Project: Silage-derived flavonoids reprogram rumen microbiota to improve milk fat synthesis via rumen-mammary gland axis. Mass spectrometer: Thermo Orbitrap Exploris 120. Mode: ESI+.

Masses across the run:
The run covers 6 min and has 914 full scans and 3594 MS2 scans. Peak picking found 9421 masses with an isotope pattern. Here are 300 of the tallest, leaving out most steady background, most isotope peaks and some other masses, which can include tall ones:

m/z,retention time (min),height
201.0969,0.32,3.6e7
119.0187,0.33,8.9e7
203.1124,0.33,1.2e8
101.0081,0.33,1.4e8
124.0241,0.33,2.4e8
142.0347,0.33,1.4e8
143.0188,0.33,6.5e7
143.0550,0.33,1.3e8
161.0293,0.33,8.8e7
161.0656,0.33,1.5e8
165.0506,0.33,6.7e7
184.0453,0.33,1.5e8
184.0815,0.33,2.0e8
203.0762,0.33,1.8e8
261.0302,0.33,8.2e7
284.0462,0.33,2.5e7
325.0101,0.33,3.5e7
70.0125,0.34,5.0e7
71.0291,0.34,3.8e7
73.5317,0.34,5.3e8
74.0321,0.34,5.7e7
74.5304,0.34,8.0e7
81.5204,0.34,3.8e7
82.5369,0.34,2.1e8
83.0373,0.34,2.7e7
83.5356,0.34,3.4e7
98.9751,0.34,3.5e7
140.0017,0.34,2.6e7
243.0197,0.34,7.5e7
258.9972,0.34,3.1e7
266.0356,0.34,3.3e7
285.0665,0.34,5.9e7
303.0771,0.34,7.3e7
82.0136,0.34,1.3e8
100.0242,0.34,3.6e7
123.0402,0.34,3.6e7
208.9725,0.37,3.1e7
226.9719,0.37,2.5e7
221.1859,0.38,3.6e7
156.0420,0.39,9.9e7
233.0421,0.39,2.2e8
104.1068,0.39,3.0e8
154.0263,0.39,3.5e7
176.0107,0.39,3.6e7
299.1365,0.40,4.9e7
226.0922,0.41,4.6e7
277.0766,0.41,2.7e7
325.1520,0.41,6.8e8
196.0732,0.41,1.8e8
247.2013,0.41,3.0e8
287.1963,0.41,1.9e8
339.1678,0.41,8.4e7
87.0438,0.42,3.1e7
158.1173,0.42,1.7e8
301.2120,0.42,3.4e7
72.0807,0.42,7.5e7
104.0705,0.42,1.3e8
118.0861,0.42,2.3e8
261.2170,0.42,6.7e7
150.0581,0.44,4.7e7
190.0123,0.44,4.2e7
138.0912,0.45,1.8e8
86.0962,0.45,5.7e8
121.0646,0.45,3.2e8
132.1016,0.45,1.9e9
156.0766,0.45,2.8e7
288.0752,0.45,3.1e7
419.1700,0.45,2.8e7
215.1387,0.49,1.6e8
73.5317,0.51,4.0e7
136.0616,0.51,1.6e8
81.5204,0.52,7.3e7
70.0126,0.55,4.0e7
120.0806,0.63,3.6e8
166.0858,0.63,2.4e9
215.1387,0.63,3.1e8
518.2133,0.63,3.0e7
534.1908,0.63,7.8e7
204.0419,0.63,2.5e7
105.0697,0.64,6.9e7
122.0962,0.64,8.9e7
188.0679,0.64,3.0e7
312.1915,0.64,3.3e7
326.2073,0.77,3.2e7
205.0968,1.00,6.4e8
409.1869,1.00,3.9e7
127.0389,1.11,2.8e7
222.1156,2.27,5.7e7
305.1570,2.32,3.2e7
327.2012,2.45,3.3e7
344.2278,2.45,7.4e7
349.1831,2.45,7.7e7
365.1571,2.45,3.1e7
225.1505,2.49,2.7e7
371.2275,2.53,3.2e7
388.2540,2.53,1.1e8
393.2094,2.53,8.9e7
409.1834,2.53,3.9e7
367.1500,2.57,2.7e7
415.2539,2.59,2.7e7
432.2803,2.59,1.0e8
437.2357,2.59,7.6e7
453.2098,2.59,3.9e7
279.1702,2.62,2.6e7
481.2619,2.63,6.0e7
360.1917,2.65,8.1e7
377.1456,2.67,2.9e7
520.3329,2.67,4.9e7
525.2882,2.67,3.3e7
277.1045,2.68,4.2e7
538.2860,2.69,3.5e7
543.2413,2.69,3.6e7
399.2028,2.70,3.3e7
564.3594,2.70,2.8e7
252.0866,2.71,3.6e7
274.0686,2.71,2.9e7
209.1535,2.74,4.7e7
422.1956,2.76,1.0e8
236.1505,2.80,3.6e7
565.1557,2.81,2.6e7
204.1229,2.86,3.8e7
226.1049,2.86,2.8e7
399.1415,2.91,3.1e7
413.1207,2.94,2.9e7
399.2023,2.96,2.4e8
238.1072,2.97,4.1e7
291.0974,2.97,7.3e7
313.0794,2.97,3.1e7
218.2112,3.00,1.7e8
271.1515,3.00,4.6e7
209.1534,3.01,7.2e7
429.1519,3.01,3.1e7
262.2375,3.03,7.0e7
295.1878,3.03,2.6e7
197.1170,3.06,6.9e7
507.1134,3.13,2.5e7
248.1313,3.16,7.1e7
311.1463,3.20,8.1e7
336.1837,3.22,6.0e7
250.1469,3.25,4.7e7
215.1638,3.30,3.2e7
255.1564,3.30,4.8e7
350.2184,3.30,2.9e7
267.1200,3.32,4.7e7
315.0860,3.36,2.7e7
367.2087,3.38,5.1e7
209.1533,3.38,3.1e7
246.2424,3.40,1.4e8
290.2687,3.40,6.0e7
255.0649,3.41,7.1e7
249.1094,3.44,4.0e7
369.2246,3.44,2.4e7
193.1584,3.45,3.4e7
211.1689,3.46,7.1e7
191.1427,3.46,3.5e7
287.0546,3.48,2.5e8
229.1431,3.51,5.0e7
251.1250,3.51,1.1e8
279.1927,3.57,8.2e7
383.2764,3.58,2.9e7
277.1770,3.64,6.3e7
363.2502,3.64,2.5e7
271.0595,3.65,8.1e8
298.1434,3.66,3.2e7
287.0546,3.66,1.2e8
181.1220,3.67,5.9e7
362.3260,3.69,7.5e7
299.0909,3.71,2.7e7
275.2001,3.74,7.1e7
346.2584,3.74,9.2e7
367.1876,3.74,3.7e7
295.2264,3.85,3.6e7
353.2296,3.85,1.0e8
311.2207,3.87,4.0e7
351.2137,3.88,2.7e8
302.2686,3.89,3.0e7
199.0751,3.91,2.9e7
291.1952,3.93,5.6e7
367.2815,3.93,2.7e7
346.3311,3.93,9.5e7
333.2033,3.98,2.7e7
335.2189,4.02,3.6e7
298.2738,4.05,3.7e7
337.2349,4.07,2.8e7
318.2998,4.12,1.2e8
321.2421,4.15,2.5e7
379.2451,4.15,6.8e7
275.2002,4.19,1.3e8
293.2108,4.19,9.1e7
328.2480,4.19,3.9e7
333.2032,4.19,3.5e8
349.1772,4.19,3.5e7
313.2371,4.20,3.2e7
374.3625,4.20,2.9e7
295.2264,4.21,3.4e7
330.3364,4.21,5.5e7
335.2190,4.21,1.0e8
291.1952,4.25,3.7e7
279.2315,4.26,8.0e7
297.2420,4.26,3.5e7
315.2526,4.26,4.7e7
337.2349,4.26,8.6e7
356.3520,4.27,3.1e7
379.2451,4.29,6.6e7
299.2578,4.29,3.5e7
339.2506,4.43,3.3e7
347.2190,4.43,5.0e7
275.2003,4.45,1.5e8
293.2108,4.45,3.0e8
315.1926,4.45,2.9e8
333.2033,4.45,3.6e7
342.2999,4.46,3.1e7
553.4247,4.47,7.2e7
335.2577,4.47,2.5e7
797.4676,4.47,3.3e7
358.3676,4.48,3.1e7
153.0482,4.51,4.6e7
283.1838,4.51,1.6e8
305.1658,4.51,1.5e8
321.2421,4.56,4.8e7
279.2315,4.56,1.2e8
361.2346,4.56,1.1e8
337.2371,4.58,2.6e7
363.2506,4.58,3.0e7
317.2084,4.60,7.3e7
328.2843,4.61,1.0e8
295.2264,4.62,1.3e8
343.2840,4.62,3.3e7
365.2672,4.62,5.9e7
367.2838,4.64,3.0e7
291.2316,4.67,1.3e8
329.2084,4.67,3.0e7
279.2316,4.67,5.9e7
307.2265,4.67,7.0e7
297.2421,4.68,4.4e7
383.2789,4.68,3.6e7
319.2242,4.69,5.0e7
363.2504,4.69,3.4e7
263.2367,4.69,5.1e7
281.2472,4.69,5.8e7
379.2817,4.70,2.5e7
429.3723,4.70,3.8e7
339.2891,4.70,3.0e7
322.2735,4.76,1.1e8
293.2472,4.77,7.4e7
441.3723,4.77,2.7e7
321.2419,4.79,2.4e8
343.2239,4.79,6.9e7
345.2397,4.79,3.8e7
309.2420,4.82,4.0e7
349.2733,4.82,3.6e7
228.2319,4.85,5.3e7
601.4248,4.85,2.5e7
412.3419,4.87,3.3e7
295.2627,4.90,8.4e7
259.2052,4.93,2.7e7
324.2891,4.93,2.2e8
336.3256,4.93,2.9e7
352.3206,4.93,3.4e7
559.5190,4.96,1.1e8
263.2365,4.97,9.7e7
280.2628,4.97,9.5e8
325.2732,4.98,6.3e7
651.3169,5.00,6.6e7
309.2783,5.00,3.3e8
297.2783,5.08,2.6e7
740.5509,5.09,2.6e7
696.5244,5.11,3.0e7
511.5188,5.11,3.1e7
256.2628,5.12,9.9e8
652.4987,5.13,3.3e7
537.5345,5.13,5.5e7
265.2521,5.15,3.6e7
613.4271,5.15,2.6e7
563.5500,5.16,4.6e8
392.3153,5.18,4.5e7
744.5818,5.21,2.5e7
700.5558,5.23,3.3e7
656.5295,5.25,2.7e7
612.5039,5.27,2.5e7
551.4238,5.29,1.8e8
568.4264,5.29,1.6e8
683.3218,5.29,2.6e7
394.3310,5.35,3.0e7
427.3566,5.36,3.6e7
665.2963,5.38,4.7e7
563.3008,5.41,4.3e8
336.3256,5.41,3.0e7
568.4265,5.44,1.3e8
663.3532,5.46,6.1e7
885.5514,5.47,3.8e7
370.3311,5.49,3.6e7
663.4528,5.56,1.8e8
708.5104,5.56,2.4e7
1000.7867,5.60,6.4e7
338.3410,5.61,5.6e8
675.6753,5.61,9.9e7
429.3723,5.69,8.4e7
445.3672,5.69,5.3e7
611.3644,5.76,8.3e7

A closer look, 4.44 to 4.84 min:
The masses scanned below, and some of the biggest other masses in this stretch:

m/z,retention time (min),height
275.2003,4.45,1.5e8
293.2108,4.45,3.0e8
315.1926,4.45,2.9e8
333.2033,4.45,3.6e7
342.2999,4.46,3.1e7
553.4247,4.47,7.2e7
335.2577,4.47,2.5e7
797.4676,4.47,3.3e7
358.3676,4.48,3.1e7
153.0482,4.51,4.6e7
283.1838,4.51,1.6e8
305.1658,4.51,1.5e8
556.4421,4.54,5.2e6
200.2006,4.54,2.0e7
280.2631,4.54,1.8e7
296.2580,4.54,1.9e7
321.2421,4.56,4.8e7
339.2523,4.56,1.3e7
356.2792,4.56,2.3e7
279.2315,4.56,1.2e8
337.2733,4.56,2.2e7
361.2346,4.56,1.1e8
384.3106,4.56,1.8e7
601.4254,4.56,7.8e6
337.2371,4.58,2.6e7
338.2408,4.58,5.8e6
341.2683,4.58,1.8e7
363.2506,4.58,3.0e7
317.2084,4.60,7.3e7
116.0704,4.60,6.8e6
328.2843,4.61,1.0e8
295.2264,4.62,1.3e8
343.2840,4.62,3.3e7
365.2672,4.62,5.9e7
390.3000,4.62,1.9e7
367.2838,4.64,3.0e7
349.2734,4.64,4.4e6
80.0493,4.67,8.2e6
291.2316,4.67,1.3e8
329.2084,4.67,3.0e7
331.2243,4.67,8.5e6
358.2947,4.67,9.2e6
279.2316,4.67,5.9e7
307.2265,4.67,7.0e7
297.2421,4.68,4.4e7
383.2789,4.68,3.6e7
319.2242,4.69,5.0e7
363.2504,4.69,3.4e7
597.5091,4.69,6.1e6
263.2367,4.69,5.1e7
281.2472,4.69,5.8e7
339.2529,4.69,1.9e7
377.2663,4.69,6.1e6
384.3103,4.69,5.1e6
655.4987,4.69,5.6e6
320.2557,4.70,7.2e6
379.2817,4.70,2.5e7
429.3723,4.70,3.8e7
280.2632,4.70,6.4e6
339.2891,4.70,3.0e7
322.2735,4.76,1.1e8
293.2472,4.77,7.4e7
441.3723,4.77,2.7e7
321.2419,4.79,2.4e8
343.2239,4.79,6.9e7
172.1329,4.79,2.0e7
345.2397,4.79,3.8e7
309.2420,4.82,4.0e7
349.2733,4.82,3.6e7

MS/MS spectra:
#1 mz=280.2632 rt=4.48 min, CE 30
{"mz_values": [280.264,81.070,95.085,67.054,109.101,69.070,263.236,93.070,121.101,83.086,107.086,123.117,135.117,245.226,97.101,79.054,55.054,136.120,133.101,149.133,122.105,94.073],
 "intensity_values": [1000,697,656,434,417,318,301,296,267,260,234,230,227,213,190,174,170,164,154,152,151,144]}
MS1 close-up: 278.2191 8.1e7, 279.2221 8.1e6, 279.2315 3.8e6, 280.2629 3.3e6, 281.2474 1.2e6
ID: Ion formula C18H34NO+; adduct and structure open. (p = 1.00).
Peaks: 280.264: C18H34NO+ precursor | 263.236: C18H31O+ | 245.226: C18H29+ | 149.133: C11H17+ | 135.117: C10H15+ | 133.101: C10H13+ | 123.117: C9H15+ | 121.101: C9H13+ | 109.101: C8H13+ | 107.086: C8H11+ | 97.101: C7H13+ | 95.085: C7H11+ | 93.070: C7H9+ | 83.086: C6H11+ | 81.070: C6H9+ | 79.054: C6H7+ | 69.070: C5H9+ | 67.054: C5H7+ | 55.054: C4H7+

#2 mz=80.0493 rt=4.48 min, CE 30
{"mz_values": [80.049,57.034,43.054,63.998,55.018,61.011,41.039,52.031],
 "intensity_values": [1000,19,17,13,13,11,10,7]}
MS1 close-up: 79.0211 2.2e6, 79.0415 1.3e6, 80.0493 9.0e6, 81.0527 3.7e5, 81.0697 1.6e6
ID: Tentative composition C5H6N+.

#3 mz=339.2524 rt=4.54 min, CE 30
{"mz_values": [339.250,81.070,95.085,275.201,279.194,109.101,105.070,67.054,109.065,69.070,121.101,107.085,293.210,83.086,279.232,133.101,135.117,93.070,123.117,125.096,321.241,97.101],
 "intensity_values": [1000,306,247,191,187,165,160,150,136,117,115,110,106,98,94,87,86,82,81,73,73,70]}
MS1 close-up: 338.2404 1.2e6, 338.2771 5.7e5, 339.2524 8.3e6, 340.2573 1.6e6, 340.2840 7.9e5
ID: Losses from the precursor: H2O to 321.241, C2H6O to 293.210, C2H4O2 to 279.232. Low-mass fragments fit 135.117 C10H15+, 133.101 C10H13+, 125.096 C8H13O+, 123.117 C9H15+, 121.101 C9H13+, 109.101 C8H13+, 109.065 C7H9O+, 107.085 C8H11+, 105.070 C8H9+, 97.101 C7H13+, 95.085 C7H11+, 93.070 C7H9+, 83.086 C6H11+, 81.070 C6H9+, 69.070 C5H9+, 67.054 C5H7+.

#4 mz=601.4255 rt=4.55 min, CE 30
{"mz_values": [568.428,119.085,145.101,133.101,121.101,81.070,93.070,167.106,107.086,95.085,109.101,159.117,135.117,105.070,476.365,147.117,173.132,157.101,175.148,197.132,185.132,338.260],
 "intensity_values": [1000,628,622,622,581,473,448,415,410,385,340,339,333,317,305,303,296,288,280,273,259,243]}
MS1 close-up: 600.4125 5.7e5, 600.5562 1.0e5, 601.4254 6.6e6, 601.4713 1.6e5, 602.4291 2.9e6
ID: Ion formula C40H57O4+; adduct and structure open. (p = 1.00).
Peaks: 476.365: C33H48O2+• | 338.260: C24H34O+• | 197.132: C15H17+ | 185.132: C14H17+ | 175.148: C13H19+ | 173.132: C13H17+ | 167.106: C10H15O2+ | 159.117: C12H15+ | 157.101: C12H13+ | 147.117: C11H15+ | 145.101: C11H13+ | 135.117: C10H15+ | 133.101: C10H13+ | 121.101: C9H13+ | 119.085: C9H11+ | 109.101: C8H13+ | 107.086: C8H11+ | 105.070: C8H9+ | 95.085: C7H11+ | 93.070: C7H9+ | 81.070: C6H9+

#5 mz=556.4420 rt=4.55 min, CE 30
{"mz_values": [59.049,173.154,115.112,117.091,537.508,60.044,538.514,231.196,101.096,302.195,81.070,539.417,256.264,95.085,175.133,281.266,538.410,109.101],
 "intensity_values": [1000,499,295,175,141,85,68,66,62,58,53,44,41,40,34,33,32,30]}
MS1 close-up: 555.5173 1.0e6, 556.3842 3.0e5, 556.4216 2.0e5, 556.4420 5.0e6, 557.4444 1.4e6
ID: Likely formula C28H58O9 ([M+NH4]+, ion C28H62NO9+). (p = 0.81).
Structure candidates for C28H58O9 [M+NH4]+, most likely first: CCCCOCC(C)OCC(C)OCC(C)OCC(C)OCC(C)OCC(C)OCC(C)OCC(C)O 0.33 | CCCCOC(C)COC(C)COC(C)COC(C)COC(C)COC(C)COC(C)COC(C)CO 0.13 | none of these 0.54
Peaks: 539.417: C28H59O9+ | 302.195: C15H28NO5+ | 256.264: C16H34NO+ | 231.196: C13H27O3+ | 173.154: C10H21O2+ | 117.091: C6H13O2+ | 115.112: C7H15O+ | 101.096: C6H13O+ | 81.070: C6H9+ | 59.049: C3H7O+

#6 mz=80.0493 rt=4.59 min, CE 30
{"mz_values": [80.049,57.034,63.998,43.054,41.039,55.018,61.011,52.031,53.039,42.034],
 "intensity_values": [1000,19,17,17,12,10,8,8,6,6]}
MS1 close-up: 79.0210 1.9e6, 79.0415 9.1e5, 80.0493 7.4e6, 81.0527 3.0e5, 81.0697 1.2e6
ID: Tentative composition C5H6N+.

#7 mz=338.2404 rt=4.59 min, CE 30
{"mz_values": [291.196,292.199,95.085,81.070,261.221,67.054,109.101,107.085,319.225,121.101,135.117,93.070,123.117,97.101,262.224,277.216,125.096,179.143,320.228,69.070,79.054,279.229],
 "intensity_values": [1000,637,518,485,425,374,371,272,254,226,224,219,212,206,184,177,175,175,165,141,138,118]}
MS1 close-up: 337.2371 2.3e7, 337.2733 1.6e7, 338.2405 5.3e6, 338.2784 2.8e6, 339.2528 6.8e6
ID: Ion formula C20H33O4+; adduct and structure open. What was isolated is the M+1 isotope of that ion. (p = 0.97)

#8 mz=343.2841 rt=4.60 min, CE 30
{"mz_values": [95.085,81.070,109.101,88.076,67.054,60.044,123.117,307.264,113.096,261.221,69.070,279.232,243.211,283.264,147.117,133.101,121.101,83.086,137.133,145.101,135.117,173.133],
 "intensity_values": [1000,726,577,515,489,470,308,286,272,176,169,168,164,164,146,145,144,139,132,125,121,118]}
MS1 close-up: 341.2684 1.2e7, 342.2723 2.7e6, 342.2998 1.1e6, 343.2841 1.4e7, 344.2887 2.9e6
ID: Likely formula C20H38O4 ([M+H]+, ion C20H39O4+). (p = 0.75).
Peaks: 307.264: C20H35O2+ | 283.264: C18H35O2+ | 279.232: C18H31O2+ | 261.221: C18H29O+ | 243.211: C18H27+ | 173.133: C13H17+ | 147.117: C11H15+ | 145.101: C11H13+ | 137.133: C10H17+ | 135.117: C10H15+ | 133.101: C10H13+ | 123.117: C9H15+ | 121.101: C9H13+ | 113.096: C7H13O+ | 109.101: C8H13+ | 95.085: C7H11+ | 83.086: C6H11+ | 81.070: C6H9+ | 69.070: C5H9+ | 67.054: C5H7+

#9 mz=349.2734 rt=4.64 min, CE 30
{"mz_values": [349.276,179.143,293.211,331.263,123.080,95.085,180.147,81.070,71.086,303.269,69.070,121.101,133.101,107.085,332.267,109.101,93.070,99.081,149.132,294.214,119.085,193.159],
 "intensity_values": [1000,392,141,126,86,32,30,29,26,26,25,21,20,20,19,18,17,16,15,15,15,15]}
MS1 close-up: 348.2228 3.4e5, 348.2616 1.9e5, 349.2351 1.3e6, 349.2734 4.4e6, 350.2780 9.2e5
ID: Likely formula C22H36O3 ([M+H]+, ion C22H37O3+). (p = 0.78).
Structure candidates for C22H36O3 [M+H]+, most likely first: 12,15-Epoxy-13,14-dimethyleicosa-10,12,14-trienoic acid, CCCCCc1oc(C=CCCCCCCCCC(=O)O)c(C)c1C 0.38 | none of these 0.62
Peaks: 349.276: C22H37O3+ precursor | 331.263: C22H35O2+ | 303.269: C21H35O+ | 293.211: C18H29O3+ | 179.143: C12H19O+ | 133.101: C10H13+ | 123.080: C8H11O+ | 121.101: C9H13+ | 109.101: C8H13+ | 107.085: C8H11+ | 99.081: C6H11O+ | 95.085: C7H11+ | 93.070: C7H9+ | 81.070: C6H9+ | 71.086: C5H11+ | 69.070: C5H9+

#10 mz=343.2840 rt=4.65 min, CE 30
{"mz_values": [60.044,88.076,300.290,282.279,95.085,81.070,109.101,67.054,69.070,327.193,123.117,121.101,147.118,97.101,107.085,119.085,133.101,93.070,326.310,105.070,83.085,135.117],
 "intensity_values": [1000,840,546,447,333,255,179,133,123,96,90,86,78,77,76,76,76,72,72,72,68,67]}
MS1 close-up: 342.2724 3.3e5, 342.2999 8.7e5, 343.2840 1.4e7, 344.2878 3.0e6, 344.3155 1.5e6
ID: Likely formula C20H38O4 ([M+H]+, ion C20H39O4+). Some main peaks are unassigned, so the spectrum may be mixed.

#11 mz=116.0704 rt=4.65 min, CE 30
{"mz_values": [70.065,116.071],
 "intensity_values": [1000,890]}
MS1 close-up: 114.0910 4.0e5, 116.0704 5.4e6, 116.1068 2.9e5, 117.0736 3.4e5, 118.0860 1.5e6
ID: Likely formula C5H9NO2 ([M+H]+, ion C5H10NO2+). (p = 0.77). Class: Carboxylic acids and derivatives.
Structure candidates for C5H9NO2 [M+H]+, most likely first: Proline, O=C(O)C1CCCN1 0.34 | 2-amino-3-methylbut-3-enoic acid, C=C(C)C(N)C(=O)O 0.03 | Allylglycine, C=CCC(N)C(=O)O 0.03 | none of these 0.60
Peaks: 116.071: C5H10NO2+ precursor | 70.065: C4H8N+

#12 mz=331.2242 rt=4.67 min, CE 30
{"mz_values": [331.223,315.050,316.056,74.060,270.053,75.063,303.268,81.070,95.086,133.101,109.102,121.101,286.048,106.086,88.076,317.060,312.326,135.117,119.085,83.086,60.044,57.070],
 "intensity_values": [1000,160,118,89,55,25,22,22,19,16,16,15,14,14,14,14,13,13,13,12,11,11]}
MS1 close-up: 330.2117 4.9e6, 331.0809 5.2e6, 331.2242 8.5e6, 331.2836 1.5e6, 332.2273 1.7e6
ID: Tentative composition C19H32NaO3+. This ion alone may not settle the call.

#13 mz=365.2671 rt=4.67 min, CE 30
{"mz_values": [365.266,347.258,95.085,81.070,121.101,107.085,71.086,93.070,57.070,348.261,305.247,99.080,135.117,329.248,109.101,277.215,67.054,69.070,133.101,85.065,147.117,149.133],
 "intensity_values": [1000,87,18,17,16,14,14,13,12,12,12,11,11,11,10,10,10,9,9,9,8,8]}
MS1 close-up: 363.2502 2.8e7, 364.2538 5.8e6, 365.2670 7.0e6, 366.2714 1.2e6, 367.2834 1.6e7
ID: Elutes with scan 8, and the two masses fit one molecule, C20H38O4, as [M+H]+ there and [M+Na]+ here. That would make the ion C20H38NaO4+.
Peaks: 365.266: C20H38NaO4+ precursor | 305.247: C20H33O2+ | 277.215: C18H29O2+ | 149.133: C11H17+ | 147.117: C11H15+ | 135.117: C10H15+ | 133.101: C10H13+ | 121.101: C9H13+ | 109.101: C8H13+ | 107.085: C8H11+ | 99.080: C6H11O+ | 95.085: C7H11+ | 93.070: C7H9+ | 85.065: C5H9O+ | 81.070: C6H9+ | 71.086: C5H11+ | 69.070: C5H9+ | 67.054: C5H7+ | 57.070: C4H9+

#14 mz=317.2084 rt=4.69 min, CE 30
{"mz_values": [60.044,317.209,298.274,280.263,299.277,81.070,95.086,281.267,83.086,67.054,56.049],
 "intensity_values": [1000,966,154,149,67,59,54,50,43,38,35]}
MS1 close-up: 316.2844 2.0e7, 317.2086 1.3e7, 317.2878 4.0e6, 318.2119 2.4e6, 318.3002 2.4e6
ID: Ion formula C18H30NaO3+; adduct and structure open. This ion alone may not settle the call.

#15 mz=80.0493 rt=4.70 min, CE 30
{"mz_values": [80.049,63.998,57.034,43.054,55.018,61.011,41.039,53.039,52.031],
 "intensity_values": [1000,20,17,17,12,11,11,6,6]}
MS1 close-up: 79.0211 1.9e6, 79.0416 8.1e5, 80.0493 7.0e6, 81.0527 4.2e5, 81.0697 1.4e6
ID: Tentative composition C5H6N+.

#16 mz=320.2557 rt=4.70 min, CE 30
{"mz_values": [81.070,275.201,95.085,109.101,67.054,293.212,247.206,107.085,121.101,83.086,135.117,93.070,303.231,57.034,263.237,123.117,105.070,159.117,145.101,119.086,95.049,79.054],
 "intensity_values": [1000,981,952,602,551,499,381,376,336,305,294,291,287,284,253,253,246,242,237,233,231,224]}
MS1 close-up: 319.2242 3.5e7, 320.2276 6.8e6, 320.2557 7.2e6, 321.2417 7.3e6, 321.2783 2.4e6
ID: Low-mass fragments fit 123.117 C9H15+, 119.086 C9H11+, 109.101 C8H13+, 107.085 C8H11+, 105.070 C8H9+, 95.085 C7H11+, 95.049 C6H7O+, 93.070 C7H9+, 83.086 C6H11+, 81.070 C6H9+, 79.054 C6H7+, 67.054 C5H7+, 57.034 C3H5O+.

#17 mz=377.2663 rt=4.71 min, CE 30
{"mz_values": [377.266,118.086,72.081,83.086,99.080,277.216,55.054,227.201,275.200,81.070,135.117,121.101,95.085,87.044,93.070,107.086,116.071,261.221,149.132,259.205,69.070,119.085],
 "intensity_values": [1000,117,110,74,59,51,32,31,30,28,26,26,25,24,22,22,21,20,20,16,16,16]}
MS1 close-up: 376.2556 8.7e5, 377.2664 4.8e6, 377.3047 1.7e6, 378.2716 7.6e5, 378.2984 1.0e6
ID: Tentative composition C21H38NaO4+. This ion alone may not settle the call. (p = 0.89).
Peaks: 377.266: C21H38NaO4+ precursor | 277.216: C18H29O2+ | 275.200: C18H27O2+ | 261.221: C18H29O+ | 259.205: C18H27O+ | 227.201: C14H27O2+ | 149.132: C11H17+ | 135.117: C10H15+ | 121.101: C9H13+ | 119.085: C9H11+ | 107.086: C8H11+ | 99.080: C6H11O+ | 95.085: C7H11+ | 93.070: C7H9+ | 87.044: C4H7O2+ | 83.086: C6H11+ | 81.070: C6H9+ | 69.070: C5H9+ | 55.054: C4H7+

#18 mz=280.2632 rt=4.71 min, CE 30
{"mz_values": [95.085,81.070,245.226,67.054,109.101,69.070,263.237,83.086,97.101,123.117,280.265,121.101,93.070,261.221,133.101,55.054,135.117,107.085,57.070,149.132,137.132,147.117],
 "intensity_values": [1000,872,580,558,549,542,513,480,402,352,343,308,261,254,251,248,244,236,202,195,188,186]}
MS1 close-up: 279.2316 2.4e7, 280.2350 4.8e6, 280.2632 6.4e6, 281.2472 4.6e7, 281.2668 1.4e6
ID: Ion formula C18H34NO+; adduct and structure open. (p = 1.00).
Peaks: 280.265: C18H34NO+ precursor | 263.237: C18H31O+ | 245.226: C18H29+ | 149.132: C11H17+ | 147.117: C11H15+ | 137.132: C10H17+ | 135.117: C10H15+ | 133.101: C10H13+ | 123.117: C9H15+ | 121.101: C9H13+ | 109.101: C8H13+ | 107.085: C8H11+ | 97.101: C7H13+ | 95.085: C7H11+ | 93.070: C7H9+ | 83.086: C6H11+ | 81.070: C6H9+ | 69.070: C5H9+ | 67.054: C5H7+ | 57.070: C4H9+ | 55.054: C4H7+

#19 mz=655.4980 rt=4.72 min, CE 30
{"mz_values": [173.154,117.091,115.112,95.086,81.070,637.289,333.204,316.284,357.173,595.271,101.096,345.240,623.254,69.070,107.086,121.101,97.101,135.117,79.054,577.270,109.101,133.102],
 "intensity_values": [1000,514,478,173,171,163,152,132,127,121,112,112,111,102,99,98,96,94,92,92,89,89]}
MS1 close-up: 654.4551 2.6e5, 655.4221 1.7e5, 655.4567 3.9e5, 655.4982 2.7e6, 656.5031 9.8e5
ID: Tentative composition C34H71O11+. (p = 0.50).
Structure candidates for C34H70O11 [M+H]+, most likely first: CCCCOC(C)COC(C)COC(C)COC(C)COC(C)COC(C)COC(C)COC(C)COC(C)COC(C)CO 0.22 | none of these 0.78
Peaks: 173.154: C10H21O2+ | 135.117: C10H15+ | 133.102: C10H13+ | 121.101: C9H13+ | 117.091: C6H13O2+ | 115.112: C7H15O+ | 109.101: C8H13+ | 107.086: C8H11+ | 101.096: C6H13O+ | 97.101: C7H13+ | 95.086: C7H11+ | 81.070: C6H9+ | 79.054: C6H7+ | 69.070: C5H9+

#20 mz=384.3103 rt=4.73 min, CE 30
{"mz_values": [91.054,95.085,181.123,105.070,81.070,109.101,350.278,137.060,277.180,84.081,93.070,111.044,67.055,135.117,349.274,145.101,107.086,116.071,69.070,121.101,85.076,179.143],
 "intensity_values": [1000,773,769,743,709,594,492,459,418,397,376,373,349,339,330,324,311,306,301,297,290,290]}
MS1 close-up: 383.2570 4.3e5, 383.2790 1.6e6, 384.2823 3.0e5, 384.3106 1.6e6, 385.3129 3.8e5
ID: Tentative composition C22H42NO4+. (p = 0.86).
Peaks: 349.274: C22H37O3+ | 181.123: C11H17O2+ | 179.143: C12H19O+ | 145.101: C11H13+ | 137.060: C8H9O2+ | 135.117: C10H15+ | 121.101: C9H13+ | 111.044: C6H7O2+ | 109.101: C8H13+ | 107.086: C8H11+ | 105.070: C8H9+ | 95.085: C7H11+ | 93.070: C7H9+ | 91.054: C7H7+ | 81.070: C6H9+ | 69.070: C5H9+ | 67.055: C5H7+

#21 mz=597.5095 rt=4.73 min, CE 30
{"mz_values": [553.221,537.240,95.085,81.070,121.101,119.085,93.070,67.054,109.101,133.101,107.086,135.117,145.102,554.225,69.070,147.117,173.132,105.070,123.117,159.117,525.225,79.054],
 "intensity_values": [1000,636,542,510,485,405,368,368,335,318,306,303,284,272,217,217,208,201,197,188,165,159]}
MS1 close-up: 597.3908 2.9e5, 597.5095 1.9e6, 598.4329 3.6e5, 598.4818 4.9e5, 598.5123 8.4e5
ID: Low-mass fragments fit 159.117 C12H15+, 147.117 C11H15+, 145.102 C11H13+, 135.117 C10H15+, 133.101 C10H13+, 123.117 C9H15+, 121.101 C9H13+, 119.085 C9H11+, 109.101 C8H13+, 107.086 C8H11+, 105.070 C8H9+, 95.085 C7H11+, 93.070 C7H9+, 81.070 C6H9+, 79.054 C6H7+, 69.070 C5H9+, 67.054 C5H7+.

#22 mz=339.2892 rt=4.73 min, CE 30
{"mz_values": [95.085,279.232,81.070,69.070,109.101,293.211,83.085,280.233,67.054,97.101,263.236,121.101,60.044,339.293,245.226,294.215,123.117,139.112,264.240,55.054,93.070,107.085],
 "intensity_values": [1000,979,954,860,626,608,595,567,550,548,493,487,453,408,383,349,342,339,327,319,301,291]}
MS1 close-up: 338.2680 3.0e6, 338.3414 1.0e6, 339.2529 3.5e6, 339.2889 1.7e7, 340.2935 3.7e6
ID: Tentatively the lipid FA 18:2 ester of propylene glycol (C21H38O3, [M+H]+). (p = 0.53).
Peaks: 339.293: C21H39O3+ precursor | 279.232: C18H31O2+ | 263.236: C18H31O+ | 245.226: C18H29+ | 139.112: C9H15O+ | 123.117: C9H15+ | 121.101: C9H13+ | 109.101: C8H13+ | 107.085: C8H11+ | 97.101: C7H13+ | 95.085: C7H11+ | 93.070: C7H9+ | 83.085: C6H11+ | 81.070: C6H9+ | 69.070: C5H9+ | 67.054: C5H7+ | 55.054: C4H7+

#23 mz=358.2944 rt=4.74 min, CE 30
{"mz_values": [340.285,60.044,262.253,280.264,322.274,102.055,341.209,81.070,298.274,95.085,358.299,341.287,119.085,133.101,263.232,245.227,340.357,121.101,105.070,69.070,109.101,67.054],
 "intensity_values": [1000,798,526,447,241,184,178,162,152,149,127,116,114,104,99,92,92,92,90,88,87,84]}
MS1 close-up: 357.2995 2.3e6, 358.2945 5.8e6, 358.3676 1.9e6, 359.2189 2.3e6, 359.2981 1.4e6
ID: Ion formula C20H40NO4+; adduct and structure open. (p = 1.00).
Peaks: 340.285: C20H38NO3+ | 322.274: C20H36NO2+ | 298.274: C18H36NO2+ | 280.264: C18H34NO+ | 262.253: C18H32N+ | 245.227: C18H29+ | 133.101: C10H13+ | 121.101: C9H13+ | 119.085: C9H11+ | 109.101: C8H13+ | 105.070: C8H9+ | 102.055: C4H8NO2+ | 95.085: C7H11+ | 81.070: C6H9+ | 69.070: C5H9+ | 67.054: C5H7+ | 60.044: C2H6NO+

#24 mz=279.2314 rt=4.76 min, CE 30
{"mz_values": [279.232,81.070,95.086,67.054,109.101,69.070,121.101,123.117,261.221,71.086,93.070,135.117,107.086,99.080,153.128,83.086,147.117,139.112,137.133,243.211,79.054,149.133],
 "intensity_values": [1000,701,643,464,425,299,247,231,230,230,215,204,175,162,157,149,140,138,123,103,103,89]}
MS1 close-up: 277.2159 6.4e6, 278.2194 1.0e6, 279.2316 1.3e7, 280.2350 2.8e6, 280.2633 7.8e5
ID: Ion formula C18H31O2+; adduct and structure open. (p = 1.00).
Peaks: 279.232: C18H31O2+ precursor | 261.221: C18H29O+ | 243.211: C18H27+ | 153.128: C10H17O+ | 149.133: C11H17+ | 147.117: C11H15+ | 139.112: C9H15O+ | 137.133: C10H17+ | 135.117: C10H15+ | 123.117: C9H15+ | 121.101: C9H13+ | 109.101: C8H13+ | 107.086: C8H11+ | 99.080: C6H11O+ | 95.086: C7H11+ | 93.070: C7H9+ | 83.086: C6H11+ | 81.070: C6H9+ | 79.054: C6H7+ | 71.086: C5H11+ | 69.070: C5H9+ | 67.054: C5H7+

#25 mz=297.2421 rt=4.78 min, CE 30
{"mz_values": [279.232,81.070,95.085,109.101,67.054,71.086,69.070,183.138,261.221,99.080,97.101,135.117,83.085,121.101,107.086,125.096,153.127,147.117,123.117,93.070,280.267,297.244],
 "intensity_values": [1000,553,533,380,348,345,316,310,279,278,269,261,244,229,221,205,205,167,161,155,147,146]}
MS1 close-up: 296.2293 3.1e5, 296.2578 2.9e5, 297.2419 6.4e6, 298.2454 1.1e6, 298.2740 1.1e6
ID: Tentatively the lipid FA 18:2;O (C18H32O3, [M+H]+). (p = 0.53).
Peaks: 297.244: C18H33O3+ precursor | 279.232: C18H31O2+ | 261.221: C18H29O+ | 183.138: C11H19O2+ | 153.127: C10H17O+ | 147.117: C11H15+ | 135.117: C10H15+ | 125.096: C8H13O+ | 123.117: C9H15+ | 121.101: C9H13+ | 109.101: C8H13+ | 107.086: C8H11+ | 99.080: C6H11O+ | 97.101: C7H13+ | 95.085: C7H11+ | 93.070: C7H9+ | 83.085: C6H11+ | 81.070: C6H9+ | 71.086: C5H11+ | 69.070: C5H9+ | 67.054: C5H7+

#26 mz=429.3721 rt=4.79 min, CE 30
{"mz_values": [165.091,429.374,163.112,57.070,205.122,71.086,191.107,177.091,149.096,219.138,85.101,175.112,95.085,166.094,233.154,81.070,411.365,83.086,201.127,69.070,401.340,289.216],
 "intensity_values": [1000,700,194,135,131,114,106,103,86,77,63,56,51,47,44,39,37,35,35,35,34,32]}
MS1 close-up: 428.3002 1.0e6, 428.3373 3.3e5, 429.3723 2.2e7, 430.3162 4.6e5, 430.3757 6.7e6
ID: Ion formula C29H49O2+; adduct and structure open. (p = 0.99). Class: Prenol lipids.
Structure candidates, most likely first: Cc1c(C)c2c(c(C)c1O)C=CC(C)(CCCC(C)CCCC(C)CCCC(C)C)O2 as [M+H]+ 0.12 | Tocopherylquinone, CC1=C(C)C(=O)C(CCC(C)(O)CCCC(C)CCCC(C)CCCC(C)C)=C(C)C1=O as [M+H-H2O]+ 0.09 | Cc1c(C)c2c(c(C)c1O)CCC(C)(CCCC(C)CCCC(C)CCCC(C)(C)O)O2 as [M+H-H2O]+ 0.04 | 13-hydroxy-alpha-tocopherol, Cc1c(C)c2c(c(C)c1O)CCC(C)(CCCC(C)CCCC(C)CCCC(C)CO)O2 as [M+H-H2O]+ 0.03 | none of these 0.72
Peaks: 429.374: C29H49O2+ precursor | 233.154: C15H21O2+ | 219.138: C14H19O2+ | 205.122: C13H17O2+ | 191.107: C12H15O2+ | 177.091: C11H13O2+ | 175.112: C12H15O+ | 165.091: C10H13O2+ | 163.112: C11H15O+ | 149.096: C10H13O+ | 95.085: C7H11+ | 85.101: C6H13+ | 71.086: C5H11+ | 57.070: C4H9+

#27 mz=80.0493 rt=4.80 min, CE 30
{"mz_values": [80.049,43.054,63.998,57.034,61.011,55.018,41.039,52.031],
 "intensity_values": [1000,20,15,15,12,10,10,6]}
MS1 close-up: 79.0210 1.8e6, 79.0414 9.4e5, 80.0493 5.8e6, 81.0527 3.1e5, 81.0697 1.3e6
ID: Tentative composition C5H6N+.

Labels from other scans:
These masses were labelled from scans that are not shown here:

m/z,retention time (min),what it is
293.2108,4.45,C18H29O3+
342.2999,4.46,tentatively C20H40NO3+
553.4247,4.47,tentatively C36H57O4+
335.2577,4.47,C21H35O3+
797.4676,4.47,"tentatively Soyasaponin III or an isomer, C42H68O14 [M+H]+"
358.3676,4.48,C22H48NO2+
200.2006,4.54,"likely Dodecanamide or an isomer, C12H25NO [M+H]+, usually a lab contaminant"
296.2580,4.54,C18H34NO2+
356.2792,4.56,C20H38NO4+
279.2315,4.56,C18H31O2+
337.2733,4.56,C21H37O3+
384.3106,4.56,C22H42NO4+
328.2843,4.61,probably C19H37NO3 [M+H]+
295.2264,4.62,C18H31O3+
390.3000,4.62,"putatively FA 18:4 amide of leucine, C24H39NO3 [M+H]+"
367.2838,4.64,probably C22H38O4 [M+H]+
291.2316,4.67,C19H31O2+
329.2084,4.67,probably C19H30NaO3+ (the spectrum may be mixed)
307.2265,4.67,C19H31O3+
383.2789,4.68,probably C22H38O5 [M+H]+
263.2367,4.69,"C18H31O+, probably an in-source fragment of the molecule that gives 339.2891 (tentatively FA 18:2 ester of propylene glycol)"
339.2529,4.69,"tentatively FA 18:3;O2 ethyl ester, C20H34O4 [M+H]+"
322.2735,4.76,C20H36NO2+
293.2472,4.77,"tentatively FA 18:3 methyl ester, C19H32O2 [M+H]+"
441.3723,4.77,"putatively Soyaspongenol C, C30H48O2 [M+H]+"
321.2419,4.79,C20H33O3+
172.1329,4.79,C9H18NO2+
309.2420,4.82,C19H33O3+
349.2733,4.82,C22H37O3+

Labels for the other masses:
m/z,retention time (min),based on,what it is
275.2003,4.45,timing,probably [M+H-H2O]+ of the molecule that gives 293.2108 (C18H28O3)
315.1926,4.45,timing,probably [M+Na]+ of the molecule that gives 293.2108 (C18H28O3)
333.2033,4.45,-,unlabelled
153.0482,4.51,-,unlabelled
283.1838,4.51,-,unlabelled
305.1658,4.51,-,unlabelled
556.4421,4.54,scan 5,probably C28H58O9 [M+NH4]+
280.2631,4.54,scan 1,C18H34NO+
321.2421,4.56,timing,probably [M+H-H2O]+ of the molecule that gives 356.2792 (C20H34O4)
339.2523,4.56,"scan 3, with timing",probably [M+H]+ of the molecule that gives 356.2792 (C20H34O4)
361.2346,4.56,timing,probably [M+Na]+ of the molecule that gives 356.2792 (C20H34O4)
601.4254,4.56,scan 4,C40H57O4+
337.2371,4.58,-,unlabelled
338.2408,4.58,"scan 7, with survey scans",probably an isotope peak of 337.2371
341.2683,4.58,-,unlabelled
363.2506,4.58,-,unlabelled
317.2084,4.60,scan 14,probably C18H30NaO3+
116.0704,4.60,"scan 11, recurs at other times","probably C5H9NO2 [M+H]+ (perhaps background, or a peak's tail)"
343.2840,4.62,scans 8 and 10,probably C20H38O4 [M+H]+
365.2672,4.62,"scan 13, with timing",probably [M+Na]+ of the molecule that gives 343.2840 (C20H38O4)
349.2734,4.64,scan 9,probably C22H36O3 [M+H]+
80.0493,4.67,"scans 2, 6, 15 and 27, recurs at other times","tentatively C5H6N+ (perhaps background, or a peak's tail)"
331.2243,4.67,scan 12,tentatively C19H32NaO3+
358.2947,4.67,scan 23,C20H40NO4+
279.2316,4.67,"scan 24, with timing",probably [M+H-H2O]+ of the molecule that gives 297.2421 (tentatively FA 18:2;O)
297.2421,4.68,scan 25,"tentatively FA 18:2;O, C18H32O3 [M+H]+"
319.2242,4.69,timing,probably [M+Na]+ of the molecule that gives 297.2421 (tentatively FA 18:2;O)
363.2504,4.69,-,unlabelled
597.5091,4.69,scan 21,unlabelled
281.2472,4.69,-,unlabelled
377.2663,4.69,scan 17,tentatively C21H38NaO4+
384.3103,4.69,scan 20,tentatively C22H42NO4+
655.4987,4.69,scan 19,tentatively C34H71O11+
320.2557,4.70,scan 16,unlabelled
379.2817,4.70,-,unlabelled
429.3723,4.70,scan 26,C29H49O2+
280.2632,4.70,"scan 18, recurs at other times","C18H34NO+ (perhaps background, or a peak's tail)"
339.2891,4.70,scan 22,"tentatively FA 18:2 ester of propylene glycol, C21H38O3 [M+H]+"
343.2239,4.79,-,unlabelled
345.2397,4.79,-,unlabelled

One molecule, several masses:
- At 4.45 min, 3 masses probably come from one molecule, C18H28O3: 293.2108 [M+H]+, 315.1926 [M+Na]+ and 275.2003 [M+H-H2O]+.
- At 4.56 min, 4 masses probably come from one molecule, C20H34O4: 356.2792 [M+NH4]+, 339.2523 [M+H]+, 361.2346 [M+Na]+ and 321.2421 [M+H-H2O]+.
- At 4.62 min, 2 masses probably come from one molecule, C20H38O4: 343.2840 [M+H]+ and 365.2672 [M+Na]+.
- At 4.68 min, 3 masses probably come from one molecule, tentatively FA 18:2;O (C18H32O3): 297.2421 [M+H]+, 319.2242 [M+Na]+ and 279.2316 [M+H-H2O]+.
- At 4.70 min, 2 masses probably come from one molecule, tentatively FA 18:2 ester of propylene glycol (C21H38O3): 339.2891 [M+H]+ and 263.2367 fragment.